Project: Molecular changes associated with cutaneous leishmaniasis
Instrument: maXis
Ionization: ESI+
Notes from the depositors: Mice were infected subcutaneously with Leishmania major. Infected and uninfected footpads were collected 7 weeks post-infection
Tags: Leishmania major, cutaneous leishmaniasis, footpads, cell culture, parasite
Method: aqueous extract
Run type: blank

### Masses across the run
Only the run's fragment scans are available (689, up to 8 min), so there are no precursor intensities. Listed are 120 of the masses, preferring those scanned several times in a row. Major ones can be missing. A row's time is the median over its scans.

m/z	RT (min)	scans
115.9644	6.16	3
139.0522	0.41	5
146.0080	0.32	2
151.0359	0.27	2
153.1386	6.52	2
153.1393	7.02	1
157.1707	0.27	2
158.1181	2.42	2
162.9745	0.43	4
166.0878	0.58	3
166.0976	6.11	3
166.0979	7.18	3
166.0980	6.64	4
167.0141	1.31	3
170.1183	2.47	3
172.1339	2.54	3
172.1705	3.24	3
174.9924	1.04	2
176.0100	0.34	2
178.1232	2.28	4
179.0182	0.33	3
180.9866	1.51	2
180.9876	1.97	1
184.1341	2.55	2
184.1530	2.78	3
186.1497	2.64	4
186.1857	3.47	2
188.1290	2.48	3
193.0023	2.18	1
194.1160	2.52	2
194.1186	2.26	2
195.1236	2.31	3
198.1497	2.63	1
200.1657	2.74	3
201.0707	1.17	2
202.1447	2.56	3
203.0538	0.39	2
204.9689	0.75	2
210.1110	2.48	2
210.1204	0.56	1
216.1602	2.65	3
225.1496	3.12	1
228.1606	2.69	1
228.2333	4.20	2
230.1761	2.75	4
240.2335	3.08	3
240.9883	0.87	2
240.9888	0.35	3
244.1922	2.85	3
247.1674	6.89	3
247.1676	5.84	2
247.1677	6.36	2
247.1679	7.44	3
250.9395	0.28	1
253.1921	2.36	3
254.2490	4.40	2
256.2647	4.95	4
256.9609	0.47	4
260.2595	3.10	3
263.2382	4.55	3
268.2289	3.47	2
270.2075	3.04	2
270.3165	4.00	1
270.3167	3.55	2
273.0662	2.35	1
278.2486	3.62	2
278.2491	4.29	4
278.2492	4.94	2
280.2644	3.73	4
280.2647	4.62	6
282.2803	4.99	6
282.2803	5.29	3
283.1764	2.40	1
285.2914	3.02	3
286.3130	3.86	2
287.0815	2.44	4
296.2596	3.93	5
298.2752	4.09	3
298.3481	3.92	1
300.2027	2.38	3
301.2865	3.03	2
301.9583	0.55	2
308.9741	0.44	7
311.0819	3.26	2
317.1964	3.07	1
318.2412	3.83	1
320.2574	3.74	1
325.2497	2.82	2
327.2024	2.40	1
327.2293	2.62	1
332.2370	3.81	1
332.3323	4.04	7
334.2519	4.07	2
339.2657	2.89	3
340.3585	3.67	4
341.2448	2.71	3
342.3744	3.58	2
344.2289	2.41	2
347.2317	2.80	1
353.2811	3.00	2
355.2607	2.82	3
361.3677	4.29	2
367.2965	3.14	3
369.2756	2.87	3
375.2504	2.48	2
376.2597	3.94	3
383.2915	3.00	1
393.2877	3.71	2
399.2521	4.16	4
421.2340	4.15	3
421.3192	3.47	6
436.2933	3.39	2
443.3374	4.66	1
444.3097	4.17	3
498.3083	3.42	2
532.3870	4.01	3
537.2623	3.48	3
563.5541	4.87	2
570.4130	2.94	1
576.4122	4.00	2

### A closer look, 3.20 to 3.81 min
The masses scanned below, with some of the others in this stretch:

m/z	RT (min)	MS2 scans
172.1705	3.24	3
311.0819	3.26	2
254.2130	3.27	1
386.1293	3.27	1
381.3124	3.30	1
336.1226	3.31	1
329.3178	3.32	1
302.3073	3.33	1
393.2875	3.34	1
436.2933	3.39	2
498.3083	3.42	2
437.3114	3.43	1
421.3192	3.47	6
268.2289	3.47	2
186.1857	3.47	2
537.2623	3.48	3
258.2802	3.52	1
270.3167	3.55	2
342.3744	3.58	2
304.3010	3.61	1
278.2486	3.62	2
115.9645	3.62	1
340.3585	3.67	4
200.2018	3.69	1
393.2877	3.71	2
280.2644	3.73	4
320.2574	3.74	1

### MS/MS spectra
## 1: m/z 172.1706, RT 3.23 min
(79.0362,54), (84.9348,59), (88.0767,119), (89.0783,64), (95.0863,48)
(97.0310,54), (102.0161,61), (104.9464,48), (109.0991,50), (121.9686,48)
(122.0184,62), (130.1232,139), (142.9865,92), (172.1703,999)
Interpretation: Tentative composition C10H22NO+.

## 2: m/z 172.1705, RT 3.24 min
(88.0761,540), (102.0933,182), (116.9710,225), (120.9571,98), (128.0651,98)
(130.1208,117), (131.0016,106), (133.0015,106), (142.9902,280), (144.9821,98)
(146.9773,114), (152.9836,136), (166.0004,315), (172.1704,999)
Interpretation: Tentative composition C10H22NO+.

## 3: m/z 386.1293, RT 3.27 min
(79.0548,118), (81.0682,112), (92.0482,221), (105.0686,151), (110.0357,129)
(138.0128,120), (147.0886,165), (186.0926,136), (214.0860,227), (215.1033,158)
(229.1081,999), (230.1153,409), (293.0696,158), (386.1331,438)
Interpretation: Ion C18H20N5O3S+, likely [M+H]+ of C18H19N5O3S; structure open. A better scan would help confirm this.
Peak formulas, by exact mass: 386.1331 C18H20N5O3S+ (precursor); 230.1153 C14H16NO2+; 229.1081 C12H13N4O+; 214.0860 C13H12NO2+; 186.0926 C12H12NO+; 147.0886 C4H11N4O2+; 138.0128 C5H4N3S+; 110.0357 C4H4N3O+; 105.0686 C8H9+; 92.0482 C6H6N+; 81.0682 C6H9+; 79.0548 C6H7+

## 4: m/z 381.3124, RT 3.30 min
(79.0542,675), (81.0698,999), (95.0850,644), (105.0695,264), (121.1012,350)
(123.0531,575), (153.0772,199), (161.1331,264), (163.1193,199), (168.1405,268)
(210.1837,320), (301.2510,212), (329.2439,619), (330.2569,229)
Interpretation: Tentative composition C22H41N2O3+. A better scan would help confirm this.
Peak formulas, by exact mass: 210.1837 C13H24NO+; 168.1405 C10H18NO+; 161.1331 C12H17+; 121.1012 C9H13+; 105.0695 C8H9+; 95.0850 C7H11+; 81.0698 C6H9+; 79.0542 C6H7+

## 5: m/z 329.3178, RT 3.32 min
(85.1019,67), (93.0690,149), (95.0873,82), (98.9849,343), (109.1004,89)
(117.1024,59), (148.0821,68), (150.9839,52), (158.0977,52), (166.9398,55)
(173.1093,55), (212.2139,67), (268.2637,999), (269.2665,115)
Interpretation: Ion C19H41N2O2+, likely [M+H]+ of C19H40N2O2; structure open.
Chance of each structure for C19H40N2O2 [M+H]+: N,N-dimethyl-3-(tetradecanoylamino)propan-1-amine oxide, CCCCCCCCCCCCCC(=O)NCCC[N+](C)(C)[O-] (0.38); not listed (0.62)
Peak formulas, by exact mass: 268.2637 C17H34NO+ (C2H7NO lost); 117.1024 C5H13N2O+; 109.1004 C8H13+; 95.0873 C7H11+; 93.0690 C7H9+; 85.1019 C6H13+

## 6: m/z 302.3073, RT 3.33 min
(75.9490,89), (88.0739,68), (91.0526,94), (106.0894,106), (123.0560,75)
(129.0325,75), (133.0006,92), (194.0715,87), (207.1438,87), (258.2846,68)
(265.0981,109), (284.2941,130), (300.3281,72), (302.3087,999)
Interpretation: Tentative composition C18H40NO2+.

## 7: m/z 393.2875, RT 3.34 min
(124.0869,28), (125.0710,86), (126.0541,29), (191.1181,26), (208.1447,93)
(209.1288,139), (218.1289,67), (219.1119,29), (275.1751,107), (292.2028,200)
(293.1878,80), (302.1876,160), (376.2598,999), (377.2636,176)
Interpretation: [M+NH4]+ of C21H33N3O3; best candidate, uncertain: CC(C)(C)C(=O)Nc1cc(NC(=O)C(C)(C)C)cc(NC(=O)C(C)(C)C)c1. Likely class: Benzene and substituted derivatives.
Chance of each structure for C21H33N3O3 [M+NH4]+: CC(C)(C)C(=O)Nc1cc(NC(=O)C(C)(C)C)cc(NC(=O)C(C)(C)C)c1 (0.66); N-[3,5-bis(2-methylbutanoylamino)phenyl]-2-methylbutanamide, CCC(C)C(=O)Nc1cc(NC(=O)C(C)CC)cc(NC(=O)C(C)CC)c1 (0.05); not listed (0.29)
Peak formulas, by exact mass: 376.2598 C21H34N3O3+ (NH3 lost); 293.1878 C16H25N2O3+; 292.2028 C16H26N3O2+; 275.1751 C16H23N2O2+; 218.1289 C12H16N3O+; 209.1288 C11H17N2O2+; 208.1447 C11H18N3O+; 125.0710 C6H9N2O+

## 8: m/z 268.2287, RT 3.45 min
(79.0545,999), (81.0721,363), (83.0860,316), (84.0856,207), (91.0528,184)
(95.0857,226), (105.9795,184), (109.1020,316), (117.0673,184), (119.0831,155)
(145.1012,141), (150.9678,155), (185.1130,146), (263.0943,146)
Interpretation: Composition C16H30NO2+; not identified further.

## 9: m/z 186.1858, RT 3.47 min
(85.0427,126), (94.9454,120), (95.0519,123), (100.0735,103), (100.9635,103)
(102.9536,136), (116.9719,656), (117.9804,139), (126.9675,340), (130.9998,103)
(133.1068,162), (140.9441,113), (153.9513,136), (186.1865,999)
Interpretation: Tentative composition C11H24NO+. A better scan would help confirm this. Much of the strong signal is not assigned to this ion.

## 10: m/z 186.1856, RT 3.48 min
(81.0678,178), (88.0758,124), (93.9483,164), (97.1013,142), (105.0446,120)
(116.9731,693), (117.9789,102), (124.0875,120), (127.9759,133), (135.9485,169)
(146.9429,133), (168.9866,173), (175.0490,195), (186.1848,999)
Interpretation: Composition C11H24NO+; not identified further. A better scan would help confirm this. Much of the strong signal is not assigned to this ion.

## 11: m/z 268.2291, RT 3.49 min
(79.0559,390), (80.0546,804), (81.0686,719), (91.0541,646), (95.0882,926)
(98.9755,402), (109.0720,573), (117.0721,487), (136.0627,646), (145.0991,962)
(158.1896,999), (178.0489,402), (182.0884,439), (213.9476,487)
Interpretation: Tentative composition C16H30NO2+. Much of the strong signal is not assigned to this ion.

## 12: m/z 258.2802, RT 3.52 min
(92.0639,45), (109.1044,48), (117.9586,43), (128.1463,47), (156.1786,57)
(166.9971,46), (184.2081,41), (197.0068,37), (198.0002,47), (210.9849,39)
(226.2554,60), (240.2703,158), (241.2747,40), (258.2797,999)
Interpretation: Tentative composition C16H36NO+.

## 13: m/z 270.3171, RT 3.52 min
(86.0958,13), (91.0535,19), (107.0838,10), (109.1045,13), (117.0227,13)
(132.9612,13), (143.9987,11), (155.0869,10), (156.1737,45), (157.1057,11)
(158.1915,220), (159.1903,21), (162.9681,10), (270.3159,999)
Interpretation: [M]+ of C18H40N, probably Dimethyldioctylammonium, CCCCCCCC[N+](C)(C)CCCCCCCC. Likely class: Organonitrogen compounds. A better scan would help confirm this.
Chance of each structure for C18H40N [M]+: Dimethyldioctylammonium, CCCCCCCC[N+](C)(C)CCCCCCCC (0.76); not listed (0.24)
Peak formulas, by exact mass: 270.3159 C18H40N+ (precursor); 158.1915 C10H24N+; 156.1737 C10H22N+; 86.0958 C5H12N+

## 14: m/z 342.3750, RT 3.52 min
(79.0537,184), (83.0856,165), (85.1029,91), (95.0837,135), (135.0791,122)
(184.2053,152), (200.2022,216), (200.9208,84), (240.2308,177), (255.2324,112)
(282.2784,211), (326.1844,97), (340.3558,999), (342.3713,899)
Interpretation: Small ions: 85.1029 C6H13+, 83.0856 C6H11+. Ranked ion formulas (unconfirmed): C22H48NO+, score 0.45. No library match.

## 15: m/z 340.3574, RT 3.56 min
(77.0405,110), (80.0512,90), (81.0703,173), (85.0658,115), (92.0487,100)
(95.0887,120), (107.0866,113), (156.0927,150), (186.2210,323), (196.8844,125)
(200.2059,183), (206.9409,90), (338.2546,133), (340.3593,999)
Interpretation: Small ions: 107.0866 C8H11+, 80.0512 C5H6N+. Formula: undetermined. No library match.

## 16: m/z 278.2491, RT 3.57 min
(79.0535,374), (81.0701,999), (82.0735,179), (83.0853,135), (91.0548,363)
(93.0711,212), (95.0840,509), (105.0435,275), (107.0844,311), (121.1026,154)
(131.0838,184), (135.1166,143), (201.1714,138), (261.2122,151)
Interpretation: Tentative composition C18H32NO+.
Peak formulas, by exact mass: 135.1166 C10H15+; 121.1026 C9H13+; 107.0844 C8H11+; 95.0840 C7H11+; 93.0711 C7H9+; 91.0548 C7H7+; 83.0853 C6H11+; 81.0701 C6H9+; 79.0535 C6H7+

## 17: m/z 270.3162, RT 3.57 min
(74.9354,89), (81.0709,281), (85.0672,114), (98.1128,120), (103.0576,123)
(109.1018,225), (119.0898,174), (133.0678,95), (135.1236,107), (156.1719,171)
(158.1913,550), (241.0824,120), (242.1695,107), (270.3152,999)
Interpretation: Tentative composition C18H40N+.

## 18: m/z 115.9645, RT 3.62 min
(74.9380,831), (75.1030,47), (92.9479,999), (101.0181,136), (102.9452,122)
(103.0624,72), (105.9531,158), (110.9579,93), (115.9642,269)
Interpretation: Reads as inorganic or metal-containing ion.

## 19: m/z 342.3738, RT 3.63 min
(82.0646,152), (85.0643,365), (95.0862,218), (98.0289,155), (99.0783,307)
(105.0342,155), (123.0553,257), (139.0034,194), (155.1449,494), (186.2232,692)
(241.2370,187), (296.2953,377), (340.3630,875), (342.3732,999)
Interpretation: Formula: undetermined. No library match.

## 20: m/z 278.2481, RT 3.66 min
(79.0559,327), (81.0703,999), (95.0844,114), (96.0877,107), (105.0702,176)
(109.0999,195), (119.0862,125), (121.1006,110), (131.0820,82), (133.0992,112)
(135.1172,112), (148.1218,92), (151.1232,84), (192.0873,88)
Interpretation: Tentative composition C18H32NO+.
Peak formulas, by exact mass: 135.1172 C10H15+; 121.1006 C9H13+; 119.0862 C9H11+; 109.0999 C8H13+; 105.0702 C8H9+; 95.0844 C7H11+; 81.0703 C6H9+; 79.0559 C6H7+

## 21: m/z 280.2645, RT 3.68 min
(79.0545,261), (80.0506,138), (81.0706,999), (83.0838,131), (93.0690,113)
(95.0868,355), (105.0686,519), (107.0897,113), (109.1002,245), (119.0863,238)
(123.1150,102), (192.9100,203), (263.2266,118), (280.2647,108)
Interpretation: A weak lead: FA 18:2 amide, C18H33NO, [M+H]+.
Peak formulas, by exact mass: 280.2647 C18H34NO+ (precursor); 119.0863 C9H11+; 109.1002 C8H13+; 105.0686 C8H9+; 95.0868 C7H11+; 93.0690 C7H9+; 83.0838 C6H11+; 81.0706 C6H9+; 80.0506 C5H6N+; 79.0545 C6H7+

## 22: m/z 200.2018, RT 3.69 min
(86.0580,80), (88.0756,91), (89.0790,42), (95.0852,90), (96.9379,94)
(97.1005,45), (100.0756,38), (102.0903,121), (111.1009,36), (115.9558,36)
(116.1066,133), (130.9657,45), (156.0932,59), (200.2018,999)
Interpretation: Ion C12H26NO+, likely [M+H]+ of C12H25NO; structure open.
Peak formulas, by exact mass: 200.2018 C12H26NO+ (precursor); 116.1066 C6H14NO+ (C6H12 lost); 102.0903 C5H12NO+ (C7H14 lost); 100.0756 C5H10NO+; 97.1005 C7H13+; 95.0852 C7H11+; 88.0756 C4H10NO+

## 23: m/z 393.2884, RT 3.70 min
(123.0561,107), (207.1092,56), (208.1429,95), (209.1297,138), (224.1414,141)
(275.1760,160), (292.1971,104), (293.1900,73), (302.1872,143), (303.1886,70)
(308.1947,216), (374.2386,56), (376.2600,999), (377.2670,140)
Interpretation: [M+NH4]+ of C21H33N3O3; best candidate, uncertain: CC(C)(C)C(=O)Nc1cc(NC(=O)C(C)(C)C)cc(NC(=O)C(C)(C)C)c1. A better scan would help confirm this.
Chance of each structure for C21H33N3O3 [M+NH4]+: CC(C)(C)C(=O)Nc1cc(NC(=O)C(C)(C)C)cc(NC(=O)C(C)(C)C)c1 (0.59); N-[3,5-bis(2-methylbutanoylamino)phenyl]-2-methylbutanamide, CCC(C)C(=O)Nc1cc(NC(=O)C(C)CC)cc(NC(=O)C(C)CC)c1 (0.04); not listed (0.37)
Peak formulas, by exact mass: 376.2600 C21H34N3O3+ (NH3 lost); 308.1947 C16H26N3O3+ (C5H11N lost); 275.1760 C16H23N2O2+; 224.1414 C11H18N3O2+; 209.1297 C11H17N2O2+; 208.1429 C11H18N3O+; 123.0561 C6H7N2O+

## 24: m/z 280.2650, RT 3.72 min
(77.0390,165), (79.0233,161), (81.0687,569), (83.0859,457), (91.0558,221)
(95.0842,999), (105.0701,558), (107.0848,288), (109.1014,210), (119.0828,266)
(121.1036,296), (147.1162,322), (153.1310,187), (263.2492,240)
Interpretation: Tentative composition C18H34NO+.
Peak formulas, by exact mass: 147.1162 C11H15+; 109.1014 C8H13+; 107.0848 C8H11+; 105.0701 C8H9+; 95.0842 C7H11+; 91.0558 C7H7+; 83.0859 C6H11+; 81.0687 C6H9+; 77.0390 C6H5+

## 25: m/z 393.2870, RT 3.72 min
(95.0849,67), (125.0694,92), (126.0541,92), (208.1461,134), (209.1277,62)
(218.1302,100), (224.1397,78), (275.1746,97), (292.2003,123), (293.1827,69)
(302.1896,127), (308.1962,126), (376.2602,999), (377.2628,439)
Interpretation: [M+NH4]+ of C21H33N3O3; best candidate, uncertain: CC(C)(C)C(=O)Nc1cc(NC(=O)C(C)(C)C)cc(NC(=O)C(C)(C)C)c1. Likely class: Benzene and substituted derivatives. A better scan would help confirm this.
Chance of each structure for C21H33N3O3 [M+NH4]+: CC(C)(C)C(=O)Nc1cc(NC(=O)C(C)(C)C)cc(NC(=O)C(C)(C)C)c1 (0.60); N-[3,5-bis(2-methylbutanoylamino)phenyl]-2-methylbutanamide, CCC(C)C(=O)Nc1cc(NC(=O)C(C)CC)cc(NC(=O)C(C)CC)c1 (0.04); not listed (0.36)
Peak formulas, by exact mass: 376.2602 C21H34N3O3+ (NH3 lost); 308.1962 C16H26N3O3+ (C5H11N lost); 292.2003 C16H26N3O2+; 275.1746 C16H23N2O2+; 224.1397 C11H18N3O2+; 218.1302 C12H16N3O+; 209.1277 C11H17N2O2+; 208.1461 C11H18N3O+; 126.0541 C6H8NO2+; 125.0694 C6H9N2O+; 95.0849 C7H11+

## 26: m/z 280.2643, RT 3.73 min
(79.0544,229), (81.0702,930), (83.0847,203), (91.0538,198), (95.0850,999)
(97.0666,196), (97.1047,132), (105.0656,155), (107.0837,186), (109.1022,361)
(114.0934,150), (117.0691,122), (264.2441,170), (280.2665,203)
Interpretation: Tentative composition C18H34NO+.
Peak formulas, by exact mass: 280.2665 C18H34NO+ (precursor); 117.0691 C9H9+; 114.0934 C6H12NO+; 109.1022 C8H13+; 97.0666 C6H9O+; 95.0850 C7H11+; 91.0538 C7H7+; 83.0847 C6H11+; 81.0702 C6H9+; 79.0544 C6H7+

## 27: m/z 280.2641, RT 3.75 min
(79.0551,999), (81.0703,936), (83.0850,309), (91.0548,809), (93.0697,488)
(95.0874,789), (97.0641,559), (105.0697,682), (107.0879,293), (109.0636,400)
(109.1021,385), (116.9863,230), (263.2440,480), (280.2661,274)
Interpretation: Composition C18H34NO+; not identified further.
Peak formulas, by exact mass: 280.2661 C18H34NO+ (precursor); 109.1021 C8H13+; 109.0636 C7H9O+; 105.0697 C8H9+; 97.0641 C6H9O+; 95.0874 C7H11+; 93.0697 C7H9+; 91.0548 C7H7+; 83.0850 C6H11+; 81.0703 C6H9+; 79.0551 C6H7+

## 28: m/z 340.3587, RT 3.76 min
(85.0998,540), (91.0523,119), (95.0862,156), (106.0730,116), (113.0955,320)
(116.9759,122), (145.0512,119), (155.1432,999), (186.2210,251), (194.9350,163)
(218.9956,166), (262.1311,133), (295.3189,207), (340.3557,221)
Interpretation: Tentative composition C22H46NO+.
Peak formulas, by exact mass: 340.3557 C22H46NO+ (precursor); 186.2210 C12H28N+; 155.1432 C10H19O+; 113.0955 C7H13O+; 95.0862 C7H11+; 85.0998 C6H13+

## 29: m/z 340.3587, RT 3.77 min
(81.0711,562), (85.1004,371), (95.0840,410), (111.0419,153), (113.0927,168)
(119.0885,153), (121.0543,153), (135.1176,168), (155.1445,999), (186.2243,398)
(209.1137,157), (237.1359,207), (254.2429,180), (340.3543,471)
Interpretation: Small ions: 135.1176 C10H15+, 85.1004 C6H13+, 81.0711 C6H9+. Ranked ion formulas (unconfirmed): C22H46NO+, score 0.42. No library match.

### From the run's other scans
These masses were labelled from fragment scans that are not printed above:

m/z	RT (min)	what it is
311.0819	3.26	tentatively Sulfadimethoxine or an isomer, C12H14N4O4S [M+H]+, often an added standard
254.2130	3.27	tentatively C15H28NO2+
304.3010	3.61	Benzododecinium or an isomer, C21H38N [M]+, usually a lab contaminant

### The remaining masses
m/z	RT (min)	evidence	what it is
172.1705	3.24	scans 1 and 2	tentatively C10H22NO+
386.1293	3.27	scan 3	probably C18H19N5O3S [M+H]+
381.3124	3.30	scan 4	tentatively C22H41N2O3+
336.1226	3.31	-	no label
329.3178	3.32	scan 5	probably C19H40N2O2 [M+H]+
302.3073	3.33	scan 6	tentatively C18H40NO2+
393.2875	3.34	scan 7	tentatively CC(C)(C)C(=O)Nc1cc(NC(=O)C(C)(C)C)cc(NC(=O)C(C)(C)C)c1, C21H33N3O3 [M+NH4]+, usually a lab contaminant
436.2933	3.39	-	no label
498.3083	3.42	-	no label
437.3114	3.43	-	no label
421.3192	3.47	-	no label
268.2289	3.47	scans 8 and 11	probably C16H30NO2+
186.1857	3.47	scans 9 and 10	tentatively C11H24NO+ (the spectrum may be mixed)
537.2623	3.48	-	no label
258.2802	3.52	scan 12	tentatively C16H36NO+
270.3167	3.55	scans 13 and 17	likely Dimethyldioctylammonium, C18H40N [M]+, usually a lab contaminant
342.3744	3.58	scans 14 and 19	no label
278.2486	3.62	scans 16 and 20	tentatively C18H32NO+
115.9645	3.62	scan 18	probably an inorganic or metal-containing ion
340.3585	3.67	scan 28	tentatively C22H46NO+
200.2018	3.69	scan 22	probably C12H25NO [M+H]+
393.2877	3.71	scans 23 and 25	tentatively CC(C)(C)C(=O)Nc1cc(NC(=O)C(C)(C)C)cc(NC(=O)C(C)(C)C)c1, C21H33N3O3 [M+NH4]+, usually a lab contaminant
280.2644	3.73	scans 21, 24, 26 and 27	tentatively FA 18:2 amide, C18H33NO [M+H]+
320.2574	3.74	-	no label